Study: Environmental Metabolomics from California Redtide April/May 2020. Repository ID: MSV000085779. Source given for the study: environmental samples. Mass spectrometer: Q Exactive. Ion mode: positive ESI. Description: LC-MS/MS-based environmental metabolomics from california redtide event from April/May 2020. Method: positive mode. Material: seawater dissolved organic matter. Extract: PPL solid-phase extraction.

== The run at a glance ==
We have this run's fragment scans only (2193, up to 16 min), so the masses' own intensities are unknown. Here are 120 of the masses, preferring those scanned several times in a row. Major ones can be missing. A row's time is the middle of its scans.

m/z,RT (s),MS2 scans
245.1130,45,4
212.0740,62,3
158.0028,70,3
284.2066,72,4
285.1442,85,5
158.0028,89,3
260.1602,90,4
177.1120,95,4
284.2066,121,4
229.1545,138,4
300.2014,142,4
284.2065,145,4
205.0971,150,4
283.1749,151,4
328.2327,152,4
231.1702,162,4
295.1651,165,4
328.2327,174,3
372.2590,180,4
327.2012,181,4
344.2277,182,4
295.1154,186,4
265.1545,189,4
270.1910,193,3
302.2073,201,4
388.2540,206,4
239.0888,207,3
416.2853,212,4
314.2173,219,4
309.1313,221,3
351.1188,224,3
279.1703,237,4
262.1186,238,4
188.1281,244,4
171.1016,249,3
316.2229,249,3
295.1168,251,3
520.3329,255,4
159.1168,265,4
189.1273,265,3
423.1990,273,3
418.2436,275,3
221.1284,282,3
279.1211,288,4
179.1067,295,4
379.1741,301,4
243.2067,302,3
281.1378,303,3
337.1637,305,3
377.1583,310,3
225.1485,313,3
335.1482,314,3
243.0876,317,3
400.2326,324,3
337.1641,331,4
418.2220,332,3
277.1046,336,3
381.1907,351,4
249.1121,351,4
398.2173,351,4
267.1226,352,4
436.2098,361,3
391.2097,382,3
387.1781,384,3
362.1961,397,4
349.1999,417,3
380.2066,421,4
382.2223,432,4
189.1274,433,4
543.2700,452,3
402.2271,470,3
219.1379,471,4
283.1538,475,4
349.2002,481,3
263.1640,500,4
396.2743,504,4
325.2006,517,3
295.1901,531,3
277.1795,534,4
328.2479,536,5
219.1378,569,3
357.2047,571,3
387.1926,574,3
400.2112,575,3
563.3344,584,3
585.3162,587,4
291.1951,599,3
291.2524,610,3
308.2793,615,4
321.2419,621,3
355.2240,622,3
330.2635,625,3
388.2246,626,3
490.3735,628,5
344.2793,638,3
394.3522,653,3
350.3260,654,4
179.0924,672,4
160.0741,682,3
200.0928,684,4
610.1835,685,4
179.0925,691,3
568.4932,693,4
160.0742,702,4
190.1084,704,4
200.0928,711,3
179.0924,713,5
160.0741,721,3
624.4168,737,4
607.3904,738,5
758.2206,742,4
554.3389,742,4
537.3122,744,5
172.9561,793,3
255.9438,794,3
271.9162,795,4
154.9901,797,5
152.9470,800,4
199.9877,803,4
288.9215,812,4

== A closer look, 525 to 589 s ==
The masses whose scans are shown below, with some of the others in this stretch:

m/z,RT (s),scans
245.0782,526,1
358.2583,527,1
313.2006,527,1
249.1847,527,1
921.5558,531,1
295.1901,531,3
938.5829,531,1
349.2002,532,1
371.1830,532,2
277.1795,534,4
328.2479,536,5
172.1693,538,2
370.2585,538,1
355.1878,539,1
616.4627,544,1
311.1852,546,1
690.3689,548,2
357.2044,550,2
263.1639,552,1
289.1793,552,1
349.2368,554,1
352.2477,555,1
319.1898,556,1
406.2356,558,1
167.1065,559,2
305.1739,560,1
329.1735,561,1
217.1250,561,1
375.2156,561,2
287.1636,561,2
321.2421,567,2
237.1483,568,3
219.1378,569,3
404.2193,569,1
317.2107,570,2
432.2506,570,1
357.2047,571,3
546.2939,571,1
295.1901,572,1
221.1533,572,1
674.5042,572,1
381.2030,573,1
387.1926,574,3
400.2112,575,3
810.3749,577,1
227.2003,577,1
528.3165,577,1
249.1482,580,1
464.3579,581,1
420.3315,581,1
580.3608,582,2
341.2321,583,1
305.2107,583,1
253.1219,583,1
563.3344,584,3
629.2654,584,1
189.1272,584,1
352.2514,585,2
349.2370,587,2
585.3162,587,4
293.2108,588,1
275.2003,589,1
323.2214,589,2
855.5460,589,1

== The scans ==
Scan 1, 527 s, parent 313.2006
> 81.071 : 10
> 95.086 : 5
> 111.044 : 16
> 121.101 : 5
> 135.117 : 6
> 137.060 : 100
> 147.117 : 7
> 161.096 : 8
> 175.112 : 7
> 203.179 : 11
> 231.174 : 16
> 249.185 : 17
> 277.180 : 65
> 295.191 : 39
Composition C17H29O5+; not identified further.
Annotated peaks:
m/z 81.071 C6H9+
m/z 95.086 C7H11+
m/z 111.044 C6H7O2+
m/z 135.117 C10H15+ loss of C7H14O5
m/z 137.060 C8H9O2+ loss of C9H20O3
m/z 147.117 C11H15+ loss of C6H14O5
m/z 161.096 C11H13O+
m/z 203.179 C15H23+ loss of C2H6O5
m/z 231.174 C16H23O+
m/z 249.185 C16H25O2+ loss of CH2O2 + H2O
m/z 277.180 C17H25O3+ loss of 2 H2O
m/z 295.191 C17H27O4+ loss of H2O

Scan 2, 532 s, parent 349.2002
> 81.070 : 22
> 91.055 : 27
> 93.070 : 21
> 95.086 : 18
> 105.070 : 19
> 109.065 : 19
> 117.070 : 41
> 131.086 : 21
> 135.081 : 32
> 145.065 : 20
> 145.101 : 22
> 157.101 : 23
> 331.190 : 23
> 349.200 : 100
Composition C20H29O5+; not identified further.
Annotated peaks:
m/z 81.070 C6H9+
m/z 91.055 C7H7+
m/z 93.070 C7H9+
m/z 95.086 C7H11+
m/z 105.070 C8H9+
m/z 109.065 C7H9O+
m/z 117.070 C9H9+
m/z 131.086 C10H11+
m/z 145.065 C10H9O+
m/z 157.101 C12H13+ loss of C8H16O5
m/z 331.190 C20H27O4+ loss of H2O
m/z 349.200 precursor

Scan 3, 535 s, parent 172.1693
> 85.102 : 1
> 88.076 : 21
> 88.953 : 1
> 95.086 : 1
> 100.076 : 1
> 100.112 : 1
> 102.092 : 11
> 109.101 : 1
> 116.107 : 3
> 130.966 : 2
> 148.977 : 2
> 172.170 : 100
Likely formula C10H21NO ([M+H]+, ion C10H22NO+).
Chance of each structure for C10H21NO [M+H]+:
Decanamide, CCCCCCCCCC(N)=O 12%
N,N-Dimethyloctanamide, CCCCCCCC(=O)N(C)C 7%
none of these 81%
Annotated peaks:
m/z 85.102 C6H13+ loss of C4H9NO
m/z 88.076 C4H10NO+ loss of C6H12
m/z 95.086 C7H11+
m/z 102.092 C5H12NO+ loss of C5H10
m/z 109.101 C8H13+
m/z 116.107 C6H14NO+ loss of C4H8
m/z 172.170 precursor

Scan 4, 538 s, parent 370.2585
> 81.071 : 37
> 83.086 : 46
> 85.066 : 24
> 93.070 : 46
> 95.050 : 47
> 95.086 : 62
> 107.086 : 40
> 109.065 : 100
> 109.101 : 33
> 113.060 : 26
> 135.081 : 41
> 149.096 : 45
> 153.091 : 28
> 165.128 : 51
Likely formula C20H32O5 ([M+NH4]+, ion C20H36NO5+).
Annotated peaks:
m/z 81.071 C6H9+
m/z 83.086 C6H11+
m/z 85.066 C5H9O+
m/z 93.070 C7H9+
m/z 95.050 C6H7O+
m/z 95.086 C7H11+
m/z 107.086 C8H11+
m/z 109.065 C7H9O+
m/z 109.101 C8H13+
m/z 113.060 C6H9O2+
m/z 149.096 C10H13O+
m/z 153.091 C9H13O2+
m/z 165.128 C11H17O+

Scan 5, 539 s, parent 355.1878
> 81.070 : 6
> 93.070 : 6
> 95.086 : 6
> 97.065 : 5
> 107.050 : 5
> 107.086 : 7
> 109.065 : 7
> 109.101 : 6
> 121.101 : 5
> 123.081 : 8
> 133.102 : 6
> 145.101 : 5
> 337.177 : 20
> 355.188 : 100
Likely formula C20H28O4 ([M+Na]+, ion C20H28NaO4+).
Annotated peaks:
m/z 81.070 C6H9+
m/z 93.070 C7H9+
m/z 95.086 C7H11+
m/z 97.065 C6H9O+
m/z 107.050 C7H7O+
m/z 107.086 C8H11+
m/z 109.065 C7H9O+
m/z 109.101 C8H13+
m/z 123.081 C8H11O+
m/z 337.177 C20H26NaO3+ loss of H2O
m/z 355.188 precursor

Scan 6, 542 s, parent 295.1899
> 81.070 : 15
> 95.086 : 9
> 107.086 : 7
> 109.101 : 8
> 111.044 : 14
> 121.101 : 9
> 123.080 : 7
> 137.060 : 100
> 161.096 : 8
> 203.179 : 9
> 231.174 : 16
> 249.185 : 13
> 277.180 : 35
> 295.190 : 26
Likely formula C17H26O4 ([M+H]+, ion C17H27O4+).
Annotated peaks:
m/z 81.070 C6H9+
m/z 95.086 C7H11+
m/z 107.086 C8H11+ loss of C9H16O4
m/z 109.101 C8H13+ loss of C9H14O4
m/z 111.044 C6H7O2+ loss of C11H20O2
m/z 123.080 C8H11O+ loss of C9H16O3
m/z 137.060 C8H9O2+ loss of C9H18O2
m/z 161.096 C11H13O+ loss of C6H14O3
m/z 203.179 C15H23+ loss of C2H4O4
m/z 231.174 C16H23O+ loss of CH2O2 + H2O
m/z 249.185 C16H25O2+ loss of CH2O2
m/z 277.180 C17H25O3+ loss of H2O
m/z 295.190 precursor

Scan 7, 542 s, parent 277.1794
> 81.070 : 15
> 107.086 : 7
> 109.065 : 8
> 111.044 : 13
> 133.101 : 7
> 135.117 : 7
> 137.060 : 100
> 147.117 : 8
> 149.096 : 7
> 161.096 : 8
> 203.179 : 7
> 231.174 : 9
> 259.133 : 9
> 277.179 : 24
Elutes with scan 6, and together they fit one molecule, C17H26O4, as [M+H]+ there and [M+H-H2O]+ here. That would make the ion C17H25O3+.
Annotated peaks:
m/z 81.070 C6H9+ loss of C11H16O3
m/z 107.086 C8H11+ loss of C9H14O3
m/z 109.065 C7H9O+ loss of C10H16O2
m/z 111.044 C6H7O2+ loss of C11H18O
m/z 135.117 C10H15+ loss of C7H10O3
m/z 137.060 C8H9O2+ loss of C9H16O
m/z 147.117 C11H15+ loss of C6H10O3
m/z 149.096 C10H13O+ loss of C7H12O2
m/z 161.096 C11H13O+ loss of C6H12O2
m/z 203.179 C15H23+ loss of C2H2O3
m/z 231.174 C16H23O+ loss of CH2O2
m/z 277.179 precursor

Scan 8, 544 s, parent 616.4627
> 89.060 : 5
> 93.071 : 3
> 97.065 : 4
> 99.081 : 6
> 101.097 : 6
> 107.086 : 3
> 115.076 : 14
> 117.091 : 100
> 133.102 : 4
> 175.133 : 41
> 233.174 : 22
[M+NH4]+ of C30H62O11: PPG (10), CC(O)COC(C)COC(C)COC(C)COC(C)COC(C)COC(C)COC(C)COC(C)COC(C)CO, or an isomer much like it. Likely class: Organooxygen compounds.
Chance of each structure for C30H62O11 [M+NH4]+:
PPG (10), CC(O)COC(C)COC(C)COC(C)COC(C)COC(C)COC(C)COC(C)COC(C)COC(C)CO 47%
CC(O)COC(C)COC(C)COC(C)COC(C)COCC(C)OCC(C)OCC(C)OCC(C)OCC(C)O 10%
none of these 43%
Annotated peaks:
m/z 89.060 C4H9O2+
m/z 99.081 C6H11O+
m/z 101.097 C6H13O+
m/z 115.076 C6H11O2+
m/z 117.091 C6H13O2+
m/z 175.133 C9H19O3+

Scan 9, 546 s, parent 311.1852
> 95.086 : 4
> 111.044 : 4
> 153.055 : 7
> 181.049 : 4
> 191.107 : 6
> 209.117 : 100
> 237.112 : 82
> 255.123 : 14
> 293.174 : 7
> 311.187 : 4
Ion formula probably C17H27O5+.
Annotated peaks:
m/z 111.044 C6H7O2+
m/z 153.055 C8H9O3+ loss of C9H18O2
m/z 191.107 C12H15O2+ loss of C5H12O3
m/z 209.117 C12H17O3+ loss of C5H10O2
m/z 237.112 C13H17O4+ loss of C4H10O
m/z 255.123 C13H19O5+ loss of C4H8
m/z 293.174 C17H25O4+ loss of H2O
m/z 311.187 precursor

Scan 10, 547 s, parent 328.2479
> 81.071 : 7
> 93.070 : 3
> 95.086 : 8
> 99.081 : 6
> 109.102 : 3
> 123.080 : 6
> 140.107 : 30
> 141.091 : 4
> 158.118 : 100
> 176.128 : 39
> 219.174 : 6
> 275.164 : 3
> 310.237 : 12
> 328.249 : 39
Level 3: C18H33NO4 | [M+H]+ | CC(C)CC1NC(=O)CCCCCCCC(C)OC(=O)CC1O or isomer.
Annotated peaks:
m/z 123.080 C8H11O+
m/z 140.107 C8H14NO+ loss of C10H20O3
m/z 158.118 C8H16NO2+ loss of C10H18O2
m/z 176.128 C8H18NO3+ loss of C10H16O
m/z 310.237 C18H32NO3+ loss of H2O
m/z 328.249 precursor

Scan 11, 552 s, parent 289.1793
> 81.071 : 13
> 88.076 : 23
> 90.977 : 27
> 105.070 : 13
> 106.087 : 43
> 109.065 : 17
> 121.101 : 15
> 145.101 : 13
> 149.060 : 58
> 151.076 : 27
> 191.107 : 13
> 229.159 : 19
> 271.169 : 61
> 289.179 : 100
Composition C18H25O3+; not identified further.
Chance of each structure for C18H24O3 [M+H]+:
Hynapene B, CC1=C(C=CC=CC(=O)O)C2C(C)CC(C)CC2CC1=O 7%
CC12CCC3C(CCC4=CC(=O)CC43C)C1CCC(=O)O2 4%
none of these 89%
Annotated peaks:
m/z 81.071 C6H9+
m/z 105.070 C8H9+ loss of C10H16O3
m/z 109.065 C7H9O+ loss of C11H16O2
m/z 149.060 C9H9O2+ loss of C9H16O
m/z 151.076 C9H11O2+ loss of C9H14O
m/z 191.107 C12H15O2+ loss of C6H10O
m/z 229.159 C16H21O+ loss of C2H4O2
m/z 271.169 C18H23O2+ loss of H2O
m/z 289.179 precursor

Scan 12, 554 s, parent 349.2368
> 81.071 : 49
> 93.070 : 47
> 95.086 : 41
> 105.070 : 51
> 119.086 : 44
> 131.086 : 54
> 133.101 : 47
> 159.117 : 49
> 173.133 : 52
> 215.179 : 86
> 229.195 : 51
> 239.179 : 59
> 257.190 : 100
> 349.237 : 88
Composition C21H33O4+; not identified further.
Annotated peaks:
m/z 81.071 C6H9+
m/z 93.070 C7H9+
m/z 95.086 C7H11+
m/z 105.070 C8H9+
m/z 119.086 C9H11+
m/z 131.086 C10H11+
m/z 159.117 C12H15+ loss of C9H18O4
m/z 173.133 C13H17+ loss of C8H16O4
m/z 215.179 C16H23+ loss of C5H10O4
m/z 229.195 C17H25+ loss of C4H8O4
m/z 239.179 C18H23+
m/z 257.190 C18H25O+ loss of C3H8O3
m/z 349.237 precursor

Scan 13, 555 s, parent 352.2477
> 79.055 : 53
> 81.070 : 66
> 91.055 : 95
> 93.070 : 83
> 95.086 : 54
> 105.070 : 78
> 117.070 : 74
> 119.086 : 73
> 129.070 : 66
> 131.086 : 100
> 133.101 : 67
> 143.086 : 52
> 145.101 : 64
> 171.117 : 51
Likely formula C20H30O4 ([M+NH4]+, ion C20H34NO4+).
Annotated peaks:
m/z 79.055 C6H7+
m/z 81.070 C6H9+
m/z 91.055 C7H7+
m/z 93.070 C7H9+
m/z 95.086 C7H11+
m/z 105.070 C8H9+
m/z 117.070 C9H9+
m/z 119.086 C9H11+
m/z 129.070 C10H9+
m/z 131.086 C10H11+
m/z 143.086 C11H11+
m/z 171.117 C13H15+

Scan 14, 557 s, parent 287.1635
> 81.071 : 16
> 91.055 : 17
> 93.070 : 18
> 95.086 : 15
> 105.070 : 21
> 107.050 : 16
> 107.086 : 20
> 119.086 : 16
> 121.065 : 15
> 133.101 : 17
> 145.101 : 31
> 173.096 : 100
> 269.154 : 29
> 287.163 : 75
Composition C18H23O3+; not identified further.
Annotated peaks:
m/z 81.071 C6H9+
m/z 91.055 C7H7+ loss of C11H16O3
m/z 93.070 C7H9+ loss of C11H14O3
m/z 95.086 C7H11+ loss of C11H12O3
m/z 105.070 C8H9+ loss of C10H14O3
m/z 107.050 C7H7O+ loss of C11H16O2
m/z 107.086 C8H11+ loss of C10H12O3
m/z 119.086 C9H11+ loss of C9H12O3
m/z 121.065 C8H9O+ loss of C10H14O2
m/z 173.096 C12H13O+ loss of C6H10O2
m/z 269.154 C18H21O2+ loss of H2O
m/z 287.163 precursor

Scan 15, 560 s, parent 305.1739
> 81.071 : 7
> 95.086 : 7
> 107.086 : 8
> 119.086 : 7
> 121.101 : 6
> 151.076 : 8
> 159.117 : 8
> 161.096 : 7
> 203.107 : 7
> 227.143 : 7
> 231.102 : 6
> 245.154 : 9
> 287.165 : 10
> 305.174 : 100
Composition C18H25O4+; not identified further. A better scan would help confirm this.
Annotated peaks:
m/z 81.071 C6H9+
m/z 95.086 C7H11+
m/z 107.086 C8H11+ loss of C10H14O4
m/z 119.086 C9H11+ loss of C9H14O4
m/z 151.076 C9H11O2+ loss of C9H14O2
m/z 159.117 C12H15+ loss of C6H10O4
m/z 161.096 C11H13O+ loss of C7H12O3
m/z 203.107 C13H15O2+ loss of C5H10O2
m/z 227.143 C16H19O+ loss of C2H6O3
m/z 231.102 C14H15O3+ loss of C4H10O
m/z 245.154 C16H21O2+ loss of C2H4O2
m/z 287.165 C18H23O3+ loss of H2O
m/z 305.174 precursor

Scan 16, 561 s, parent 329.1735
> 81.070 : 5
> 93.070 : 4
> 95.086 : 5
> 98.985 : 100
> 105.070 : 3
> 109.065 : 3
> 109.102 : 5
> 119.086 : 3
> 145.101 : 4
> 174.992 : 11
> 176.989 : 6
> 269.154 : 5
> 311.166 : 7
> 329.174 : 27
Ion formula probably C20H25O4+. A better scan would help confirm this. Much of the strong signal is not assigned to this ion.

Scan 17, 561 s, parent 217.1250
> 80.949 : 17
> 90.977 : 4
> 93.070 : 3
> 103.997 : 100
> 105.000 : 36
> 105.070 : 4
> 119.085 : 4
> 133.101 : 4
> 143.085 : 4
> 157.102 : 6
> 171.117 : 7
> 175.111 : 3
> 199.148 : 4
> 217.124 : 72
No confident formula. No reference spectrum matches.

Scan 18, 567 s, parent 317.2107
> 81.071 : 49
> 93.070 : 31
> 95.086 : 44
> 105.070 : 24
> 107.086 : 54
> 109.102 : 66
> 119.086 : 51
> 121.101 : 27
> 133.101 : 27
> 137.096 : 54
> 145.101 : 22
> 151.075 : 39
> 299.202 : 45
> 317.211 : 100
Likely formula C20H28O3 ([M+H]+, ion C20H29O3+).
Chance of each structure for C20H28O3 [M+H]+:
hydroxyretinoate, CC(C=CC1=C(C)C(O)CCC1(C)C)=CC=CC(C)=CC(=O)O 18%
CC(C=CC1=C(C)C(=O)C(O)CC1(C)C)=CC=CC(C)=CCO 7%
CC(C=CC=C(C)C=CC(=O)C1(C)CC(O)CC1(C)C)=CC=O 5%
CC(C=CC=C(C)C=CC12OC1(C)CC(O)CC2(C)C)=CC=O (in silico) 3%
none of these 67%
Annotated peaks:
m/z 81.071 C6H9+
m/z 93.070 C7H9+
m/z 95.086 C7H11+
m/z 105.070 C8H9+
m/z 107.086 C8H11+
m/z 109.102 C8H13+
m/z 119.086 C9H11+ loss of C11H18O3
m/z 137.096 C9H13O+ loss of C11H16O2
m/z 151.075 C9H11O2+ loss of C11H18O
m/z 299.202 C20H27O2+ loss of H2O
m/z 317.211 precursor

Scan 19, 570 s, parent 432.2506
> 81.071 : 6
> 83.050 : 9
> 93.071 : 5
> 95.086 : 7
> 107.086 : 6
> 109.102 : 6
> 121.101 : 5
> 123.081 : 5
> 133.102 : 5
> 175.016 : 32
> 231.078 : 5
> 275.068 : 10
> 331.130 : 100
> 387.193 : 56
Precursor loses C2H7N to 387.193. Fragments with one fitting formula: 109.102 C8H13+, 107.086 C8H11+, 95.086 C7H11+, 93.071 C7H9+, 83.050 C5H7O+, 81.071 C6H9+. Formula candidates: C21H39NO6P+ 0.36. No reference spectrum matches.

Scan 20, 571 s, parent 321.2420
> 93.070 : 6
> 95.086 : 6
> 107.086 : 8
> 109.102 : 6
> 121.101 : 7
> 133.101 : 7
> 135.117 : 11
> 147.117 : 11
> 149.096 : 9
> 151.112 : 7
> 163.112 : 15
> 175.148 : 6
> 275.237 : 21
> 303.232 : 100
Likely formula C20H32O3 ([M+H]+, ion C20H33O3+).
Chance of each structure for C20H32O3 [M+H]+:
12,15-Epoxy-13,14-dimethyloctadeca-12,14,16-trienoic acid, CC=Cc1oc(CCCCCCCCCCC(=O)O)c(C)c1C 42%
6-Oxocativic acid, CC1=CC(=O)C2C(C)(C)CCCC2(C)C1CCC(C)CC(=O)O 6%
none of these 52%
Annotated peaks:
m/z 93.070 C7H9+
m/z 95.086 C7H11+
m/z 107.086 C8H11+
m/z 109.102 C8H13+
m/z 135.117 C10H15+ loss of C10H18O3
m/z 147.117 C11H15+ loss of C9H18O3
m/z 149.096 C10H13O+ loss of C10H20O2
m/z 151.112 C10H15O+ loss of C10H18O2
m/z 163.112 C11H15O+ loss of C9H18O2
m/z 175.148 C13H19+ loss of C7H14O3
m/z 275.237 C19H31O+ loss of CH2O2
m/z 303.232 C20H31O2+ loss of H2O

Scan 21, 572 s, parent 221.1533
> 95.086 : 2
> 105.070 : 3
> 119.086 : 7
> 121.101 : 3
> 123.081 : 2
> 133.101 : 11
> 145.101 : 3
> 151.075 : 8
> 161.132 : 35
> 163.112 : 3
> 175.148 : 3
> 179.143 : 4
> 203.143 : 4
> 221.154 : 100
Composition C14H21O2+; not identified further.
Annotated peaks:
m/z 95.086 C7H11+ loss of C7H10O2
m/z 105.070 C8H9+ loss of C6H12O2
m/z 119.086 C9H11+ loss of C5H10O2
m/z 123.081 C8H11O+ loss of C6H10O
m/z 151.075 C9H11O2+ loss of C5H10
m/z 161.132 C12H17+ loss of C2H4O2
m/z 163.112 C11H15O+ loss of C3H6O
m/z 175.148 C13H19+ loss of CH2O2
m/z 179.143 C12H19O+ loss of C2H2O
m/z 203.143 C14H19O+ loss of H2O
m/z 221.154 precursor

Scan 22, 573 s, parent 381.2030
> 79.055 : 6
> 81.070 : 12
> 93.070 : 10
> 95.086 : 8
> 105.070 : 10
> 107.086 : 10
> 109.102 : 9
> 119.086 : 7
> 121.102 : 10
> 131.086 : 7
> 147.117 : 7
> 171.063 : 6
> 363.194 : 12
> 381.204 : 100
Ion formula probably C22H30NaO4+.
Chance of each structure for C22H30O4 [M+Na]+:
Canrenoic acid, CC12CCC(=O)C=C1C=CC1C2CCC2(C)C1CCC2(O)CCC(=O)O 25%
none of these 75%
Annotated peaks:
m/z 79.055 C6H7+
m/z 81.070 C6H9+
m/z 93.070 C7H9+
m/z 95.086 C7H11+
m/z 105.070 C8H9+
m/z 107.086 C8H11+
m/z 109.102 C8H13+
m/z 119.086 C9H11+
m/z 131.086 C10H11+
m/z 147.117 C11H15+
m/z 171.063 C6H12NaO4+
m/z 363.194 C22H28NaO3+ loss of H2O
m/z 381.204 precursor

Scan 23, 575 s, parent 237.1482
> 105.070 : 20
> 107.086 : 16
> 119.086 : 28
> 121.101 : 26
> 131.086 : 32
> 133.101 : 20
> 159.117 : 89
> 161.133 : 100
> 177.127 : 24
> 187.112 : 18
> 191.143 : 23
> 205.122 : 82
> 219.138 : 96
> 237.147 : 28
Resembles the [M+H-H2O]+ spectrum of Walleminone (C=C1CC(O)C(O)C(C)C(=O)CC2C1CC2(C)C, m/z 235.1693); the precursor differs by +O -CH2. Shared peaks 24, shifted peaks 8. Ion formula C14H21O3+. Treat the relationship as a lead only.
Annotated peaks:
m/z 105.070 C8H9+ loss of C6H12O3
m/z 107.086 C8H11+ loss of C6H10O3
m/z 119.086 C9H11+ loss of C5H10O3
m/z 131.086 C10H11+ loss of C4H10O3
m/z 159.117 C12H15+ loss of C2H6O3
m/z 161.133 C12H17+ loss of C2H4O3
m/z 177.127 C12H17O+ loss of C2H4O2
m/z 191.143 C13H19O+ loss of CH2O2
m/z 219.138 C14H19O2+ loss of H2O
m/z 237.147 precursor

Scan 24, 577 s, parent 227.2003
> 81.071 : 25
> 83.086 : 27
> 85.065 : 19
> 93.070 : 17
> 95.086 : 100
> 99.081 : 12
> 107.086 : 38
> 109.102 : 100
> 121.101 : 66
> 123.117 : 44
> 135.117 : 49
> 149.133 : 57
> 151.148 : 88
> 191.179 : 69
Composition C14H27O2+; not identified further.
Annotated peaks:
m/z 81.071 C6H9+ loss of C8H18O2
m/z 83.086 C6H11+ loss of C8H16O2
m/z 85.065 C5H9O+ loss of C9H18O
m/z 93.070 C7H9+
m/z 95.086 C7H11+ loss of C7H16O2
m/z 99.081 C6H11O+ loss of C8H16O
m/z 107.086 C8H11+
m/z 109.102 C8H13+ loss of C6H14O2
m/z 123.117 C9H15+ loss of C5H12O2
m/z 149.133 C11H17+
m/z 151.148 C11H19+ loss of C3H8O2
m/z 191.179 C14H23+ loss of 2 H2O

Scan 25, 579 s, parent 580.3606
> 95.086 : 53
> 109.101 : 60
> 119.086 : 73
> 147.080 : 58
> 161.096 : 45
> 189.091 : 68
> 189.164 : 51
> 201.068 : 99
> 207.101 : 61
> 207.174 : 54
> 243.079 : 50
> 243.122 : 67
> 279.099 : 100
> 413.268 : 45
Fragments with one fitting formula: 119.086 C9H11+, 109.101 C8H13+, 95.086 C7H11+. No confident formula. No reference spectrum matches.

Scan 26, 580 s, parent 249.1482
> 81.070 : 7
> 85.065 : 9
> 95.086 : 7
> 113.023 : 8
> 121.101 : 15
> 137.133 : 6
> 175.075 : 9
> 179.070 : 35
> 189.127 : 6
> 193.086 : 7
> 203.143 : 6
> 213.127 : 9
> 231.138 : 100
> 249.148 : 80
Likely formula C15H20O3 ([M+H]+, ion C15H21O3+).
Annotated peaks:
m/z 81.070 C6H9+ loss of C9H12O3
m/z 85.065 C5H9O+ loss of C10H12O2
m/z 95.086 C7H11+ loss of C8H10O3
m/z 113.023 C5H5O3+ loss of C10H16
m/z 137.133 C10H17+ loss of C5H4O3
m/z 175.075 C11H11O2+ loss of C4H10O
m/z 179.070 C10H11O3+ loss of C5H10
m/z 189.127 C13H17O+ loss of C2H4O2
m/z 193.086 C11H13O3+ loss of C4H8
m/z 203.143 C14H19O+ loss of CH2O2
m/z 213.127 C15H17O+ loss of 2 H2O
m/z 231.138 C15H19O2+ loss of H2O
m/z 249.148 precursor

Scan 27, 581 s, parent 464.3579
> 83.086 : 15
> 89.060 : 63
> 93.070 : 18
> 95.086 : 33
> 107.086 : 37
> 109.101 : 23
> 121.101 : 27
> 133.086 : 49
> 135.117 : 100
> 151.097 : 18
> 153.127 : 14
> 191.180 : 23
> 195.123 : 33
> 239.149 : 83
Formula candidates: C24H50NO7+ 0.83. Top candidate: [M+NH4]+ of C24H46O7. Under C24H50NO7+: fragments: 239.149 C10H23O6+, 195.123 C8H19O5+, 191.180 C14H23+, 153.127 C10H17O+, 151.097 C6H15O4+, 135.117 C10H15+, 109.101 C8H13+, 107.086 C8H11+, 95.086 C7H11+, 93.070 C7H9+, 83.086 C6H11+. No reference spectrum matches.

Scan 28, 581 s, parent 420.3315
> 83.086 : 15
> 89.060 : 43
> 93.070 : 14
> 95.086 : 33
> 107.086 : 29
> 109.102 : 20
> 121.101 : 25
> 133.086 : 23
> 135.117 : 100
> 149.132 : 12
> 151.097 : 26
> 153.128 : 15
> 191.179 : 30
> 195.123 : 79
Likely formula C22H42O6 ([M+NH4]+, ion C22H46NO6+).
Annotated peaks:
m/z 83.086 C6H11+
m/z 93.070 C7H9+
m/z 95.086 C7H11+
m/z 107.086 C8H11+
m/z 109.102 C8H13+
m/z 135.117 C10H15+
m/z 149.132 C11H17+
m/z 151.097 C6H15O4+
m/z 153.128 C10H17O+
m/z 191.179 C14H23+
m/z 195.123 C8H19O5+

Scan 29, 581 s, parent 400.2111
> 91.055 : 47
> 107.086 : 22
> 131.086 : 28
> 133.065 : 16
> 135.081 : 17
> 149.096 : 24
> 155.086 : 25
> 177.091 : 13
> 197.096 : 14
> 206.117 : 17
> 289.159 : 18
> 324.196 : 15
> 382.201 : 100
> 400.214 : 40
Composition C23H30NO5+; not identified further.
Annotated peaks:
m/z 91.055 C7H7+
m/z 107.086 C8H11+
m/z 131.086 C10H11+
m/z 133.065 C9H9O+
m/z 149.096 C10H13O+
m/z 155.086 C12H11+
m/z 177.091 C11H13O2+
m/z 197.096 C14H13O+
m/z 206.117 C12H16NO2+ loss of C11H14O3
m/z 289.159 C21H21O+
m/z 324.196 C21H26NO2+ loss of C2H4O3
m/z 382.201 C23H28NO4+ loss of H2O
m/z 400.214 precursor

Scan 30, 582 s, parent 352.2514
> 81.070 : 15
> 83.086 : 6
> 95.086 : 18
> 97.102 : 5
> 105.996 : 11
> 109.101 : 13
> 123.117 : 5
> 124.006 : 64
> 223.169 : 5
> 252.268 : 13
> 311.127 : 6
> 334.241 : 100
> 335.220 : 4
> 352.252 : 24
Likely formula C17H37NO4S ([M+H]+, ion C17H38NO4S+). Likely class: Organic sulfonic acids and derivatives.
Annotated peaks:
m/z 81.070 C6H9+
m/z 83.086 C6H11+
m/z 95.086 C7H11+
m/z 97.102 C7H13+
m/z 105.996 C2H4NO2S+
m/z 109.101 C8H13+
m/z 123.117 C9H15+
m/z 124.006 C2H6NO3S+
m/z 223.169 C14H23O2+
m/z 252.268 C17H34N+
m/z 334.241 C17H36NO3S+ loss of H2O
m/z 352.252 precursor

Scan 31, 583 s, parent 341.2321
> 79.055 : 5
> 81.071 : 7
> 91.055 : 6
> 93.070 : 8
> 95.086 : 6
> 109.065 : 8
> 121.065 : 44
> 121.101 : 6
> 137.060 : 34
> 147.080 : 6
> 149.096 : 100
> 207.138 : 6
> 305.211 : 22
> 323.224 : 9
Composition C19H33O5+; not identified further.
Annotated peaks:
m/z 79.055 C6H7+
m/z 81.071 C6H9+
m/z 91.055 C7H7+
m/z 93.070 C7H9+
m/z 95.086 C7H11+
m/z 109.065 C7H9O+
m/z 121.065 C8H9O+
m/z 137.060 C8H9O2+
m/z 147.080 C10H11O+
m/z 149.096 C10H13O+ loss of C9H20O4
m/z 207.138 C13H19O2+ loss of C6H14O3
m/z 305.211 C19H29O3+ loss of 2 H2O

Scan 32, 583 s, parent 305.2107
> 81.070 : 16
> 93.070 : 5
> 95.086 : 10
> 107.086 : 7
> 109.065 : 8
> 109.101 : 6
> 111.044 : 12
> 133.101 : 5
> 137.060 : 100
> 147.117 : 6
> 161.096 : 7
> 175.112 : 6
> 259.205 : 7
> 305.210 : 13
Composition C19H29O3+; not identified further.
Annotated peaks:
m/z 81.070 C6H9+
m/z 93.070 C7H9+
m/z 95.086 C7H11+
m/z 107.086 C8H11+ loss of C11H18O3
m/z 109.065 C7H9O+ loss of C12H20O2
m/z 109.101 C8H13+ loss of C11H16O3
m/z 111.044 C6H7O2+ loss of C13H22O
m/z 137.060 C8H9O2+ loss of C11H20O
m/z 147.117 C11H15+ loss of C8H14O3
m/z 161.096 C11H13O+ loss of C8H16O2
m/z 175.112 C12H15O+ loss of C7H14O2
m/z 305.210 precursor

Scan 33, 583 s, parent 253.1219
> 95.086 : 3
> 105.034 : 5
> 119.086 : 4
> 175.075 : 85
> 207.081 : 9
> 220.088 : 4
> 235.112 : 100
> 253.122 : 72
Likely formula C17H16O2 ([M+H]+, ion C17H17O2+).
Annotated peaks:
m/z 105.034 C7H5O+ loss of C10H12O
m/z 119.086 C9H11+ loss of C8H6O2
m/z 175.075 C11H11O2+ loss of C6H6
m/z 207.081 C15H11O+ loss of C2H6O
m/z 235.112 C17H15O+ loss of H2O
m/z 253.122 precursor

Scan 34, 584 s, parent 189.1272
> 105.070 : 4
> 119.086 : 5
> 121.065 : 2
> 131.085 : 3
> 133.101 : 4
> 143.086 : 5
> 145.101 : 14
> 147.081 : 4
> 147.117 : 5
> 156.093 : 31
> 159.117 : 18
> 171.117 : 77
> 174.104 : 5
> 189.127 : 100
Composition C13H17O+; not identified further.
Annotated peaks:
m/z 105.070 C8H9+ loss of C5H8O
m/z 119.086 C9H11+ loss of C4H6O
m/z 143.086 C11H11+ loss of C2H6O
m/z 147.081 C10H11O+ loss of C3H6
m/z 147.117 C11H15+ loss of C2H2O
m/z 156.093 C12H12+•
m/z 159.117 C12H15+ loss of CH2O
m/z 171.117 C13H15+ loss of H2O
m/z 189.127 precursor

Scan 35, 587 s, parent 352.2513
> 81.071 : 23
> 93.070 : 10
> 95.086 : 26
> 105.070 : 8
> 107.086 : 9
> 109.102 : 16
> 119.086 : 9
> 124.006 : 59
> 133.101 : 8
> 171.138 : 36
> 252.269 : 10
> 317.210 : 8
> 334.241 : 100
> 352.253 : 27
Likely formula C17H37NO4S ([M+H]+, ion C17H38NO4S+).
Annotated peaks:
m/z 81.071 C6H9+
m/z 93.070 C7H9+
m/z 95.086 C7H11+
m/z 105.070 C8H9+
m/z 107.086 C8H11+
m/z 109.102 C8H13+
m/z 119.086 C9H11+
m/z 124.006 C2H6NO3S+
m/z 171.138 C10H19O2+
m/z 252.269 C17H34N+
m/z 334.241 C17H36NO3S+ loss of H2O
m/z 352.253 precursor

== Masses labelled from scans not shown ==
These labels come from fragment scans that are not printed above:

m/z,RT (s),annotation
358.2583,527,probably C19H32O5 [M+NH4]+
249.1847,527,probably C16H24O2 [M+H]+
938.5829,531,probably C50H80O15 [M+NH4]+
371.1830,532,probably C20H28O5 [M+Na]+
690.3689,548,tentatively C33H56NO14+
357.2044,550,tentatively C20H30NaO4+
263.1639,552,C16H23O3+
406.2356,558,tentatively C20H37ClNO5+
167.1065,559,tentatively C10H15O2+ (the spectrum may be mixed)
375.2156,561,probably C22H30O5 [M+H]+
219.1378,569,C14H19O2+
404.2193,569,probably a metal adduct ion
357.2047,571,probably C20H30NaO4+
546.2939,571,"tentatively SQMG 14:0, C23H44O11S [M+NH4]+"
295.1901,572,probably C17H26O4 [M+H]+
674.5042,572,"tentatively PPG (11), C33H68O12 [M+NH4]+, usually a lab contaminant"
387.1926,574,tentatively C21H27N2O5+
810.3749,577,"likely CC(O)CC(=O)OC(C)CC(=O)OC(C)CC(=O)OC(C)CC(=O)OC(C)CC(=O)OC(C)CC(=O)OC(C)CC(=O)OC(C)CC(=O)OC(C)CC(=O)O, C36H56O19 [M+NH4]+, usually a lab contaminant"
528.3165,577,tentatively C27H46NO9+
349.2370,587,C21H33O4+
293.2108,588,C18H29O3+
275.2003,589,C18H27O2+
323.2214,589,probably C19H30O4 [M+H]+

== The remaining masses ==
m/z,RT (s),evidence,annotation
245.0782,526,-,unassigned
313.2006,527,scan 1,C17H29O5+
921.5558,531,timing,probably [M+H]+ of the molecule that gives 938.5829 (C50H80O15)
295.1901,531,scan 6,probably C17H26O4 [M+H]+
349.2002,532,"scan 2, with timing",probably [M+H]+ of the molecule that gives 371.1830 (C20H28O5)
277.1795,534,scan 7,C17H25O3+
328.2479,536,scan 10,"tentatively CC(C)CC1NC(=O)CCCCCCCC(C)OC(=O)CC1O or an isomer, C18H33NO4 [M+H]+"
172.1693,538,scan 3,probably C10H21NO [M+H]+
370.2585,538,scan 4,probably C20H32O5 [M+NH4]+
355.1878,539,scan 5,probably C20H28O4 [M+Na]+
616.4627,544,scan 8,"PPG (10) or an isomer, C30H62O11 [M+NH4]+, usually a lab contaminant"
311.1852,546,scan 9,tentatively C17H27O5+
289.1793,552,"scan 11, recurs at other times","C18H25O3+ (perhaps background, or a peak's tail)"
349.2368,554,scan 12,C21H33O4+
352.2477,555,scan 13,probably C20H30O4 [M+NH4]+
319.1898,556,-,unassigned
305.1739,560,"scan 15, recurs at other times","probably C18H25O4+ (perhaps background, or a peak's tail)"
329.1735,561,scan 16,tentatively C20H25O4+ (the spectrum may be mixed)
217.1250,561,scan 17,unassigned
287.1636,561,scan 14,C18H23O3+
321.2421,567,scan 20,probably C20H32O3 [M+H]+
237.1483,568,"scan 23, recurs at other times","C14H21O3+ (perhaps background, or a peak's tail)"
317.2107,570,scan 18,probably C20H28O3 [M+H]+
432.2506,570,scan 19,unassigned
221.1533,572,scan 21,C14H21O2+
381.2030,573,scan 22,tentatively C22H30NaO4+
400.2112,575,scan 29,C23H30NO5+
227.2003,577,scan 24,C14H27O2+
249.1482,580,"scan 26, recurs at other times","probably C15H20O3 [M+H]+ (perhaps background, or a peak's tail)"
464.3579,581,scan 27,unassigned
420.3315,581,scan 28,probably C22H42O6 [M+NH4]+
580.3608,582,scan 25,unassigned
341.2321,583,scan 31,C19H33O5+
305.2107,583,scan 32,C19H29O3+
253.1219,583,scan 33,probably C17H16O2 [M+H]+
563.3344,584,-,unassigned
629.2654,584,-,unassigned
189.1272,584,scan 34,C13H17O+
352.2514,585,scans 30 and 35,probably C17H37NO4S [M+H]+
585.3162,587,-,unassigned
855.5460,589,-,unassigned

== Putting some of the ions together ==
- At 531 s, 2 masses probably come from one molecule, C50H80O15: 938.5829 [M+NH4]+ and 921.5558 [M+H]+.
- At 532 s, 2 masses probably come from one molecule, C20H28O5: 371.1830 [M+Na]+ and 349.2002 [M+H]+.